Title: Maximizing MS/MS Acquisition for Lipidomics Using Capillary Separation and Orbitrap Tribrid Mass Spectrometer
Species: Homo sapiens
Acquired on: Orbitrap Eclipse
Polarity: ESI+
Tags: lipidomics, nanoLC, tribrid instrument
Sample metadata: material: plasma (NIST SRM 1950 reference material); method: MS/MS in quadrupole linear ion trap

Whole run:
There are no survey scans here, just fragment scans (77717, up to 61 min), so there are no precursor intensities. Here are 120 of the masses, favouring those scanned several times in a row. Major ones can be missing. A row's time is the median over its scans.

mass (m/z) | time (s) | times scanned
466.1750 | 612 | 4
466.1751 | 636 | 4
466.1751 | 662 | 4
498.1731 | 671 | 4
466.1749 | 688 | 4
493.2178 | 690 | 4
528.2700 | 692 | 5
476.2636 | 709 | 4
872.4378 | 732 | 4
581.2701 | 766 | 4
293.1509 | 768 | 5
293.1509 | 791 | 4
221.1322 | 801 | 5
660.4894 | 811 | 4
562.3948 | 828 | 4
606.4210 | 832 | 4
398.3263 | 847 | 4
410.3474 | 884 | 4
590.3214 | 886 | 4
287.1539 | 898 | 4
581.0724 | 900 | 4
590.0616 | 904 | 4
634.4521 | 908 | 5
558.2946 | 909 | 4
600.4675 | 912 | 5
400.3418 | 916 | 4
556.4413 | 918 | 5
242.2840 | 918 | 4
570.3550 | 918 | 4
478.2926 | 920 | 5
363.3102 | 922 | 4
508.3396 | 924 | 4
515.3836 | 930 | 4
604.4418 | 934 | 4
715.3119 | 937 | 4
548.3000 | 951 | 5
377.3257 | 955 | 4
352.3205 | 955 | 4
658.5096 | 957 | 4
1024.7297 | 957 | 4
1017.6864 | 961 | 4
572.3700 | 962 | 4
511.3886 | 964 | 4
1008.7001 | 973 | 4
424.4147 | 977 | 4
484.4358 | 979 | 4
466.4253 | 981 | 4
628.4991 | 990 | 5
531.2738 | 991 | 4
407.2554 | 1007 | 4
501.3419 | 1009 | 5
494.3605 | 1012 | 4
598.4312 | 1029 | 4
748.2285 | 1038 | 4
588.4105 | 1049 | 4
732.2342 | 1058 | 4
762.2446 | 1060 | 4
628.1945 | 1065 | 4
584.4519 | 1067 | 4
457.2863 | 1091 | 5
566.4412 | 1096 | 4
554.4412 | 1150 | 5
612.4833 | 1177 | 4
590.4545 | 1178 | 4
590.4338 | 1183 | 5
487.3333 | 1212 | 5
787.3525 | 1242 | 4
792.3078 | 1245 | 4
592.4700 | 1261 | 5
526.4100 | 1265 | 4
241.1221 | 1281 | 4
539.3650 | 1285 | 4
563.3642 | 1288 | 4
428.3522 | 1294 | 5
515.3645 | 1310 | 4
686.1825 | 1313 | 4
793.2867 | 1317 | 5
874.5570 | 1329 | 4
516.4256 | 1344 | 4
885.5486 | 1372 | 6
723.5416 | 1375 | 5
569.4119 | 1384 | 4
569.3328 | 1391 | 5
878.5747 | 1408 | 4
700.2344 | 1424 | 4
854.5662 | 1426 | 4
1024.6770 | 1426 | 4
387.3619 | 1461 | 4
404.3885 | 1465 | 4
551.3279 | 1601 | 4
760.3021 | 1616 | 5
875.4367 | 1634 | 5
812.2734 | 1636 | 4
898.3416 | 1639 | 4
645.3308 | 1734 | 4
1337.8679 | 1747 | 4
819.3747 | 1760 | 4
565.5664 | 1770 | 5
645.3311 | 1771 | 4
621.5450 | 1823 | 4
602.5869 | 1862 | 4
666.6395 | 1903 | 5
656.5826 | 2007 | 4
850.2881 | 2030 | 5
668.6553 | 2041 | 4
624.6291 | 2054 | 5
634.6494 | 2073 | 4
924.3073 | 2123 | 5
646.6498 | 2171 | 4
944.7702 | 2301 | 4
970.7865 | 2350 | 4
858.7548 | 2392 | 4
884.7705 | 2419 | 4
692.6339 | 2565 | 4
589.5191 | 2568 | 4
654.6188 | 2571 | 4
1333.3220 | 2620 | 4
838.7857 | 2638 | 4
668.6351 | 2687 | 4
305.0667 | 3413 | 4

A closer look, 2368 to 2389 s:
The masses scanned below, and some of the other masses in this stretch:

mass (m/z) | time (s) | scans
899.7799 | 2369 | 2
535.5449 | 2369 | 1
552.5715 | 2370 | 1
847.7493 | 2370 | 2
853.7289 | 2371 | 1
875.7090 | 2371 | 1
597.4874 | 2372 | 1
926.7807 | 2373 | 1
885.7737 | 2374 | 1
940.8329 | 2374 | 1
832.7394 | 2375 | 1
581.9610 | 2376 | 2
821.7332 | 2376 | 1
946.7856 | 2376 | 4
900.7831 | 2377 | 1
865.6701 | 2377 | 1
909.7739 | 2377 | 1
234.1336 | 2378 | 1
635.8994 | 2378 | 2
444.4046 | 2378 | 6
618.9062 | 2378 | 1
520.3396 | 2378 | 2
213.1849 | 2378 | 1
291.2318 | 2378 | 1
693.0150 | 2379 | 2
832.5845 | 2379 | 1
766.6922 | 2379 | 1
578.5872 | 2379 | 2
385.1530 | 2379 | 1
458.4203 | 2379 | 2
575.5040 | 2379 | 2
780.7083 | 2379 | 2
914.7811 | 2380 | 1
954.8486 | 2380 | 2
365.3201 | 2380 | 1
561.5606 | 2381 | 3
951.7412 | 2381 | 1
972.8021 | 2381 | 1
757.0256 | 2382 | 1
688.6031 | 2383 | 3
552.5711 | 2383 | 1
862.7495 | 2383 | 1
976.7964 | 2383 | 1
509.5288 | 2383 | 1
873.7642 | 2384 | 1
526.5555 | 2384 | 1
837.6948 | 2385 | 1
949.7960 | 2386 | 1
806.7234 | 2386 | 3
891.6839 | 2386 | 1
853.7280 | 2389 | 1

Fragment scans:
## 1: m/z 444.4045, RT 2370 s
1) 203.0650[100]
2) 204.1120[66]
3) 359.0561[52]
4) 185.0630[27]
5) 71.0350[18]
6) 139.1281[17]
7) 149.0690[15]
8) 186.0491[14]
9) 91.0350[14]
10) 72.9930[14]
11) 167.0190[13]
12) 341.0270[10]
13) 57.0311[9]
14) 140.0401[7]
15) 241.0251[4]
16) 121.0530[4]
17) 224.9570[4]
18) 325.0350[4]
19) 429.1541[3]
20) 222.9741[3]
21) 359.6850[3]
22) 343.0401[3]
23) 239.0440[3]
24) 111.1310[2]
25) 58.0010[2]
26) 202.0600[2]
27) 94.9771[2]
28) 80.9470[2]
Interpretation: Ion formula C26H54NO4+; adduct and structure open. This scan alone may not settle the call. Much of the strong signal is not assigned to this ion.

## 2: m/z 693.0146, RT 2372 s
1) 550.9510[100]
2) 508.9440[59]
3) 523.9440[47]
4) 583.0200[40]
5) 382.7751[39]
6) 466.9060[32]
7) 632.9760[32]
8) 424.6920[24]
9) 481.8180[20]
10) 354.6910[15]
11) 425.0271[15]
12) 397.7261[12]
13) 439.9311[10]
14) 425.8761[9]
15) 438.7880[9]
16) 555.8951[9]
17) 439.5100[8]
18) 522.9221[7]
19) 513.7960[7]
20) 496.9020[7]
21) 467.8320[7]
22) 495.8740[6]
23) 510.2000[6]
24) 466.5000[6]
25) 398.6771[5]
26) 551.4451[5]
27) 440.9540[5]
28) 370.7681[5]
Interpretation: Reads as inorganic or metal-containing ion. (p = 0.65)

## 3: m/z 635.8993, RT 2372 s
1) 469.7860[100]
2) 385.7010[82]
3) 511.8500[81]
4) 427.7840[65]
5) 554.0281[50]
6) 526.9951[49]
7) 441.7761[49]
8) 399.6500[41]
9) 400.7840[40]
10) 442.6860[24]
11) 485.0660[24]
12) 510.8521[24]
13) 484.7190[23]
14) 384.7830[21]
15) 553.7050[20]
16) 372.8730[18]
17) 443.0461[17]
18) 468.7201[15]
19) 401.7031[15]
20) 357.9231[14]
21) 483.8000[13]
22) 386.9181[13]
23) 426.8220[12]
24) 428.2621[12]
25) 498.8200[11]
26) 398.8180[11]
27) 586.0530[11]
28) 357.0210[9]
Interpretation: Reads as inorganic or metal-containing ion. (p = 0.65)

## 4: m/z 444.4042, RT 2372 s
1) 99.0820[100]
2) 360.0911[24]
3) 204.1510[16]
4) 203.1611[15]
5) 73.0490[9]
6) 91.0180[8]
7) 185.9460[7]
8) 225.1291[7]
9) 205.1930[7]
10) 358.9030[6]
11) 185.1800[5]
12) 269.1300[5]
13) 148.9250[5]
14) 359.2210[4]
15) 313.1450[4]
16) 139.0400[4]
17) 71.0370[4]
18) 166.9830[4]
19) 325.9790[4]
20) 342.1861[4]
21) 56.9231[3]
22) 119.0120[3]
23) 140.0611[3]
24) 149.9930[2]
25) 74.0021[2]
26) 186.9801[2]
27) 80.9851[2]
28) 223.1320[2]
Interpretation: Ion formula C26H54NO4+; adduct and structure open. This scan alone may not settle the call. Much of the strong signal is not assigned to this ion.

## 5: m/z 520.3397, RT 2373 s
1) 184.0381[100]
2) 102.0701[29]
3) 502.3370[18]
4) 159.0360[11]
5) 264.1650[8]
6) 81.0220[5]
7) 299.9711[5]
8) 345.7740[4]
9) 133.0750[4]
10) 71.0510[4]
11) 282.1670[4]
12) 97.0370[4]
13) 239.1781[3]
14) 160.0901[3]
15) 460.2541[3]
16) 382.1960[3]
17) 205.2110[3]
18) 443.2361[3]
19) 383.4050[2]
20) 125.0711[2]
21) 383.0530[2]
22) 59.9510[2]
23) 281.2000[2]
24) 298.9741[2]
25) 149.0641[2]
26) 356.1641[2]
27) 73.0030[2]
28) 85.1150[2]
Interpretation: Ion formula probably C26H51NO7P+. This scan alone may not settle the call. (p = 0.79)

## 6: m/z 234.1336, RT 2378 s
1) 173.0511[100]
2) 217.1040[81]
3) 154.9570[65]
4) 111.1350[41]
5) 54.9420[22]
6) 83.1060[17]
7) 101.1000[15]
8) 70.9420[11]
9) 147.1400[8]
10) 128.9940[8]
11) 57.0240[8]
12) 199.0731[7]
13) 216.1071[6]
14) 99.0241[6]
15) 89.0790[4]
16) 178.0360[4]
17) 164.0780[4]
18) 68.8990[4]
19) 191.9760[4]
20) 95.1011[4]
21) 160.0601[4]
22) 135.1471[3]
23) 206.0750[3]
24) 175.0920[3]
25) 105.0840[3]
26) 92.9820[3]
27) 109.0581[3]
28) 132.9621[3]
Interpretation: Ion formula probably C10H20NO5+. Much of the strong signal is not assigned to this ion.

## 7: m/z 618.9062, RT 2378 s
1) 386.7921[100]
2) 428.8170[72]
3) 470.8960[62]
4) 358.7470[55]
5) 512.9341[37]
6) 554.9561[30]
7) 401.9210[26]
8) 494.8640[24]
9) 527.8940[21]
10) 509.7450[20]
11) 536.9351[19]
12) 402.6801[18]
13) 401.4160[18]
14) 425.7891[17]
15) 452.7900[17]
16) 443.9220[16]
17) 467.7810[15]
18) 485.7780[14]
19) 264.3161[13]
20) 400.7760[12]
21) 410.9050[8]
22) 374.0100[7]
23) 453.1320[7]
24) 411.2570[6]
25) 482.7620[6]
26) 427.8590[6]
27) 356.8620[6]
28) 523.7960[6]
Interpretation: Reads as inorganic or metal-containing ion. (p = 0.65)

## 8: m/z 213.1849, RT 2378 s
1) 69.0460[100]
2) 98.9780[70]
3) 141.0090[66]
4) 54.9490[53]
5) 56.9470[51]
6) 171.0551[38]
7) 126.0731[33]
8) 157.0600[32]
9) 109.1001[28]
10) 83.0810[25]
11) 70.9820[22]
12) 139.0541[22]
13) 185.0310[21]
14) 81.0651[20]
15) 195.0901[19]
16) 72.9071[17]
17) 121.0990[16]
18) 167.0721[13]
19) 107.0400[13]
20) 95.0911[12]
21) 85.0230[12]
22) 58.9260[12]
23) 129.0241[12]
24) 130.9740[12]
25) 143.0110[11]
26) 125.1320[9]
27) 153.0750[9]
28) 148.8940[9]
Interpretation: Fragments: 125.1320 C9H17+, 109.1001 C8H13+. Ion formula probably C13H25O2+. Much of the strong signal is not assigned to this ion.

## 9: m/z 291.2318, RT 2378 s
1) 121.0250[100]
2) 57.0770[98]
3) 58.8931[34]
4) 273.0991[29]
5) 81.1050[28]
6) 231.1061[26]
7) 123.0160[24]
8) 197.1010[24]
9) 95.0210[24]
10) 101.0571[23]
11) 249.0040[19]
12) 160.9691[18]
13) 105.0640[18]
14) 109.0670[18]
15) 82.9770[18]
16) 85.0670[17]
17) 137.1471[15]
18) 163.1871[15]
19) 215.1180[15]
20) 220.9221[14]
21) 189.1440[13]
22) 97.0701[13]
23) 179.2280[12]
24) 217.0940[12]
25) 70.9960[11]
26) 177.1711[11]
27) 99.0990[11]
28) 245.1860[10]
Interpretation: Ion formula probably C19H31O2+. Much of the strong signal is not assigned to this ion.

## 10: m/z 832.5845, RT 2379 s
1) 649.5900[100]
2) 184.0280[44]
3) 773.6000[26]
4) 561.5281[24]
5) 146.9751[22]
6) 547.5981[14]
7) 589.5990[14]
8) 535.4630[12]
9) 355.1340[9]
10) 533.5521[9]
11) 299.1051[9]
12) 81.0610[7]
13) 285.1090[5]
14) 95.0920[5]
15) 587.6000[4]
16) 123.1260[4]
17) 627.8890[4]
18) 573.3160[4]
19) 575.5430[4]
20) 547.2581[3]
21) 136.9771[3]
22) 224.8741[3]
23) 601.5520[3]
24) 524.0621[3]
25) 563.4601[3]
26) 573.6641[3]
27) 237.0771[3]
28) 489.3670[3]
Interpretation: Ion formula probably C48H83NO8P+. This scan alone may not settle the call. (p = 0.72)

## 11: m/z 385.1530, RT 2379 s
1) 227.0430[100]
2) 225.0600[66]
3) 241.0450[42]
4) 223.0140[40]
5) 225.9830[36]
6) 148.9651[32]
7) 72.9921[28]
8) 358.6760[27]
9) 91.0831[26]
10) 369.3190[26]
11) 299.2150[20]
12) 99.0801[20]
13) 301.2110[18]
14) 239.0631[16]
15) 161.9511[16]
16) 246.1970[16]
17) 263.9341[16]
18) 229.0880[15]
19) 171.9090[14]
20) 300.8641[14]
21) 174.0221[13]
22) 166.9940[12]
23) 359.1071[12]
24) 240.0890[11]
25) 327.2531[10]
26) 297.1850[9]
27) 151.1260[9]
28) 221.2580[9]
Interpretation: Formula: undetermined. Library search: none.

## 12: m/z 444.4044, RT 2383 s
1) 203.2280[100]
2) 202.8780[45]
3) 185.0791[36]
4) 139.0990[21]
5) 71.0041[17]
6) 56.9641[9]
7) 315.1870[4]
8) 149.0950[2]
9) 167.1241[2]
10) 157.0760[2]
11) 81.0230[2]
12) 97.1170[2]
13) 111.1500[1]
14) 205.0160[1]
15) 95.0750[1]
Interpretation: Ion formula C26H54NO4+; adduct and structure open. This scan alone may not settle the call. Much of the strong signal is not assigned to this ion.

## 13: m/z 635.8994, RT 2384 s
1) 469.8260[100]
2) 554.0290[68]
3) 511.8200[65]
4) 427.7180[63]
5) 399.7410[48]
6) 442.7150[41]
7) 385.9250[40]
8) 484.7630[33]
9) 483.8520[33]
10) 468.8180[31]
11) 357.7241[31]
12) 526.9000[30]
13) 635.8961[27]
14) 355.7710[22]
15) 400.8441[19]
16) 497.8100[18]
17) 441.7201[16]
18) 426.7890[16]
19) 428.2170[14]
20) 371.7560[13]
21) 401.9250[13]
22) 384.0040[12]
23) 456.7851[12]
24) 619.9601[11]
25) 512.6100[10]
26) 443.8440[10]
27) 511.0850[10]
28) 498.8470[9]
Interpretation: Reads as inorganic or metal-containing ion. (p = 0.65)

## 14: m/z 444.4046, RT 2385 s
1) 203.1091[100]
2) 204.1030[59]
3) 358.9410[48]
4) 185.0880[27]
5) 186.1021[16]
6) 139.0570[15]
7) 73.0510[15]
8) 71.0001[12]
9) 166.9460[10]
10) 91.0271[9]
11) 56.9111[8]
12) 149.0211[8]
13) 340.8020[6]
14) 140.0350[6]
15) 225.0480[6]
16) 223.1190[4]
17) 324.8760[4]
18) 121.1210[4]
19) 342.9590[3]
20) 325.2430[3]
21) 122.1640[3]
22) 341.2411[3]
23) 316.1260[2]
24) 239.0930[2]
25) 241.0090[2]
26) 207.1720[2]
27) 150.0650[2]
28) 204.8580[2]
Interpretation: Ion formula probably C26H54NO4+. This scan alone may not settle the call. Much of the strong signal is not assigned to this ion.

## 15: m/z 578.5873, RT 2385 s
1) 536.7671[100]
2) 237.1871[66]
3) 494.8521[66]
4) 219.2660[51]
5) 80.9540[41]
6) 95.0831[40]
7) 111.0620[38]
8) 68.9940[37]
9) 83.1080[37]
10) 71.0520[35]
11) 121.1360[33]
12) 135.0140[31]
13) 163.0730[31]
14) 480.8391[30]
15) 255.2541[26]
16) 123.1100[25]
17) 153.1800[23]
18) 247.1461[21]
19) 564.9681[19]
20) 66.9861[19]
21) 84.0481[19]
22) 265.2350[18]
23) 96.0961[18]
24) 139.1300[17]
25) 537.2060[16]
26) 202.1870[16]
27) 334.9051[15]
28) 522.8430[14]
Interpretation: Ion formula probably C38H76NO2+. Much of the strong signal is not assigned to this ion.

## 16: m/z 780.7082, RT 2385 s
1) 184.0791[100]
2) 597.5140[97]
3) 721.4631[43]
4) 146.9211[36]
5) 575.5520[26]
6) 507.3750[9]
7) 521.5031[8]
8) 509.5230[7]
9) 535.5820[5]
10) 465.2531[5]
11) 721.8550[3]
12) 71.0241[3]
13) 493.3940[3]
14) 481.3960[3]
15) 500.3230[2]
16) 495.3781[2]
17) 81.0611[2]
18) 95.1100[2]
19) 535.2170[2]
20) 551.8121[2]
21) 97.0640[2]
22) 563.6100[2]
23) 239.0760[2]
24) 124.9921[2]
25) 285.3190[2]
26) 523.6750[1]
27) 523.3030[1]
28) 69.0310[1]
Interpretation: Ion formula probably C48H94NO6+. This scan alone may not settle the call. Much of the strong signal is not assigned to this ion.

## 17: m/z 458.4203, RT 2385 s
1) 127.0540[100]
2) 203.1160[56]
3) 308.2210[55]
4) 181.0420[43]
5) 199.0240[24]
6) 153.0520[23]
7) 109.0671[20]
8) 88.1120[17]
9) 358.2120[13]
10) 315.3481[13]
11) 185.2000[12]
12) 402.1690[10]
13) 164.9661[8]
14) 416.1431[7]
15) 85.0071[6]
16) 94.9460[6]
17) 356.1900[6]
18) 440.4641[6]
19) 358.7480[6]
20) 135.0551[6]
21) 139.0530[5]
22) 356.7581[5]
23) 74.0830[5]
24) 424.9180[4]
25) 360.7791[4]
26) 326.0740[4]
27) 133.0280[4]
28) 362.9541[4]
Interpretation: Formula: undetermined. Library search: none.

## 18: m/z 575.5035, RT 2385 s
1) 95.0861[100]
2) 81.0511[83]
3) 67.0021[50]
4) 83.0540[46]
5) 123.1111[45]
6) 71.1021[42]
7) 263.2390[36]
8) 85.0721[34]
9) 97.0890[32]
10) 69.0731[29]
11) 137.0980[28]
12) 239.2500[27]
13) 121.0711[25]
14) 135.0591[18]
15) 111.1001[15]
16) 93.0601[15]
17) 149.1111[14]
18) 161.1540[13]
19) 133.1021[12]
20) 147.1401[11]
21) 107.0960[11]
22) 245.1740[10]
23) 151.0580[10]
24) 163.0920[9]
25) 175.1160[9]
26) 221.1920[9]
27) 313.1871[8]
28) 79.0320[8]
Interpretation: Peaks explained: 161.1540 C9H21O2+, 95.0861 C7H11+. Ion formula probably C37H67O4+.

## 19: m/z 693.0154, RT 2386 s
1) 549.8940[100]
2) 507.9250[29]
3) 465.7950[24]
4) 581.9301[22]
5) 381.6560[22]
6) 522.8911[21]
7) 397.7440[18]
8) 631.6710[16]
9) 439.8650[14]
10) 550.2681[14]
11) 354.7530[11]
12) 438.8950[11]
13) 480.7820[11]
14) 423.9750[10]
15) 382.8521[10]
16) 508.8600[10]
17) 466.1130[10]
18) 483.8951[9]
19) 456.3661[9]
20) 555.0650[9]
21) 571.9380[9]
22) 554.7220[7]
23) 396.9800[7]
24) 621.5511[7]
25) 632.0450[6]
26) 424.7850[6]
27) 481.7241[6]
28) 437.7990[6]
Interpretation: Reads as inorganic or metal-containing ion. (p = 0.65)

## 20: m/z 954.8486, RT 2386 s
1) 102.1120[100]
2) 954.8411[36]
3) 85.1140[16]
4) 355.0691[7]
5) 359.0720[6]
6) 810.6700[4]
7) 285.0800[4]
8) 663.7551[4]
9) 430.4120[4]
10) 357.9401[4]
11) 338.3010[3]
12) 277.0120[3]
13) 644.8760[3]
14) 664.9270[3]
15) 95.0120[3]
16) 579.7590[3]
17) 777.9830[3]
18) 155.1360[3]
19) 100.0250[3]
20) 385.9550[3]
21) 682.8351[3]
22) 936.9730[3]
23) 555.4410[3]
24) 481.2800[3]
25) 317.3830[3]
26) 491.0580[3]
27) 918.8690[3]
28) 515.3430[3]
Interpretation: Ion formula probably C61H112NO6+. Much of the strong signal is not assigned to this ion.

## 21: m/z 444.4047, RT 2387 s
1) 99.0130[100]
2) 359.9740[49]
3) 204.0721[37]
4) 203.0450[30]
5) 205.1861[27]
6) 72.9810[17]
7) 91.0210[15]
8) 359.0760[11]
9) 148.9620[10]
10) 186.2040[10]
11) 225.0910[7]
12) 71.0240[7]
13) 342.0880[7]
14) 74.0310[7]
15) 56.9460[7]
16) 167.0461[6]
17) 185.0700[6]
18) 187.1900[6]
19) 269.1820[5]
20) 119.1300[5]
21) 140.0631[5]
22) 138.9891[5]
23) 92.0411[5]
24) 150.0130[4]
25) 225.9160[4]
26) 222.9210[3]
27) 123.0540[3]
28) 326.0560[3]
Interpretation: Ion formula C26H54NO4+; adduct and structure open. This scan alone may not settle the call. Much of the strong signal is not assigned to this ion.

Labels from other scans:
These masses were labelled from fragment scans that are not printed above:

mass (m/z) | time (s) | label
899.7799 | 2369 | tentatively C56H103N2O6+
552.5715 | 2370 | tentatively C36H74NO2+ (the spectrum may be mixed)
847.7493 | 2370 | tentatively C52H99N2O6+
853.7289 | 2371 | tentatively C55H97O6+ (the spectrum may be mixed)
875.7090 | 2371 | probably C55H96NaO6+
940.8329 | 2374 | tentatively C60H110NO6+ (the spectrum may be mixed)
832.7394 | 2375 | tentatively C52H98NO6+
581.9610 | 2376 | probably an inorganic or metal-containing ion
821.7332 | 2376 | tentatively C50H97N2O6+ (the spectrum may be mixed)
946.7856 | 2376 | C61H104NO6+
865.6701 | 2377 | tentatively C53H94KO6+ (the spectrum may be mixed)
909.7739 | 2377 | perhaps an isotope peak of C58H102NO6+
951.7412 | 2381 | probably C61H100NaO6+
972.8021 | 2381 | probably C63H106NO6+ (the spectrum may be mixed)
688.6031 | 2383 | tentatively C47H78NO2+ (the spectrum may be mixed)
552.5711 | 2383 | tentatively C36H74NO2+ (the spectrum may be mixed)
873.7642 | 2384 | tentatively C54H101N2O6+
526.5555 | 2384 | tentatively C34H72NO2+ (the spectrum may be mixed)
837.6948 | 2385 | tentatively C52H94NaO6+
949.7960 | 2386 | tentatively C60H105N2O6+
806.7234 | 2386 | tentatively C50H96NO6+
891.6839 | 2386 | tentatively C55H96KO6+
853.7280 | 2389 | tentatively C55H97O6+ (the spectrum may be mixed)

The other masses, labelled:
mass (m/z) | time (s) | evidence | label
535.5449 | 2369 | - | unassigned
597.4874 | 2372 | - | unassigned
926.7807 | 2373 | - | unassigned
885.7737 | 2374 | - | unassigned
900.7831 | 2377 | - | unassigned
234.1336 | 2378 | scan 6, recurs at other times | tentatively C10H20NO5+ (the spectrum may be mixed) (perhaps background, or a peak's tail)
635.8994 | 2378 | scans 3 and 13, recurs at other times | probably an inorganic or metal-containing ion (perhaps background, or a peak's tail)
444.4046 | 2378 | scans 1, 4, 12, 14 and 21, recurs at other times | probably C26H54NO4+ (the spectrum may be mixed) (perhaps background, or a peak's tail)
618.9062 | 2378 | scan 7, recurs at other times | probably an inorganic or metal-containing ion (perhaps background, or a peak's tail)
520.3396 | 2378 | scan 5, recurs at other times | tentatively C26H51NO7P+ (perhaps background, or a peak's tail)
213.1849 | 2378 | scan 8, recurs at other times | tentatively C13H25O2+ (the spectrum may be mixed) (perhaps background, or a peak's tail)
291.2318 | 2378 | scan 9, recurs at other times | tentatively C19H31O2+ (the spectrum may be mixed) (perhaps background, or a peak's tail)
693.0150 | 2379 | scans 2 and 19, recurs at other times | probably an inorganic or metal-containing ion (perhaps background, or a peak's tail)
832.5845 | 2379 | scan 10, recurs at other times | tentatively C48H83NO8P+ (perhaps background, or a peak's tail)
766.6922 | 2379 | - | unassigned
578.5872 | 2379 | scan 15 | tentatively C38H76NO2+ (the spectrum may be mixed)
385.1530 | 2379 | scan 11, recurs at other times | unassigned (perhaps background, or a peak's tail)
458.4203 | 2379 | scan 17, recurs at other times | unassigned (perhaps background, or a peak's tail)
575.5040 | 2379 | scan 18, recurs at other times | tentatively C37H67O4+ (perhaps background, or a peak's tail)
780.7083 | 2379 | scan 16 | tentatively C48H94NO6+ (the spectrum may be mixed)
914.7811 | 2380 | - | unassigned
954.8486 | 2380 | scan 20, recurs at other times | tentatively C61H112NO6+ (the spectrum may be mixed) (perhaps background, or a peak's tail)
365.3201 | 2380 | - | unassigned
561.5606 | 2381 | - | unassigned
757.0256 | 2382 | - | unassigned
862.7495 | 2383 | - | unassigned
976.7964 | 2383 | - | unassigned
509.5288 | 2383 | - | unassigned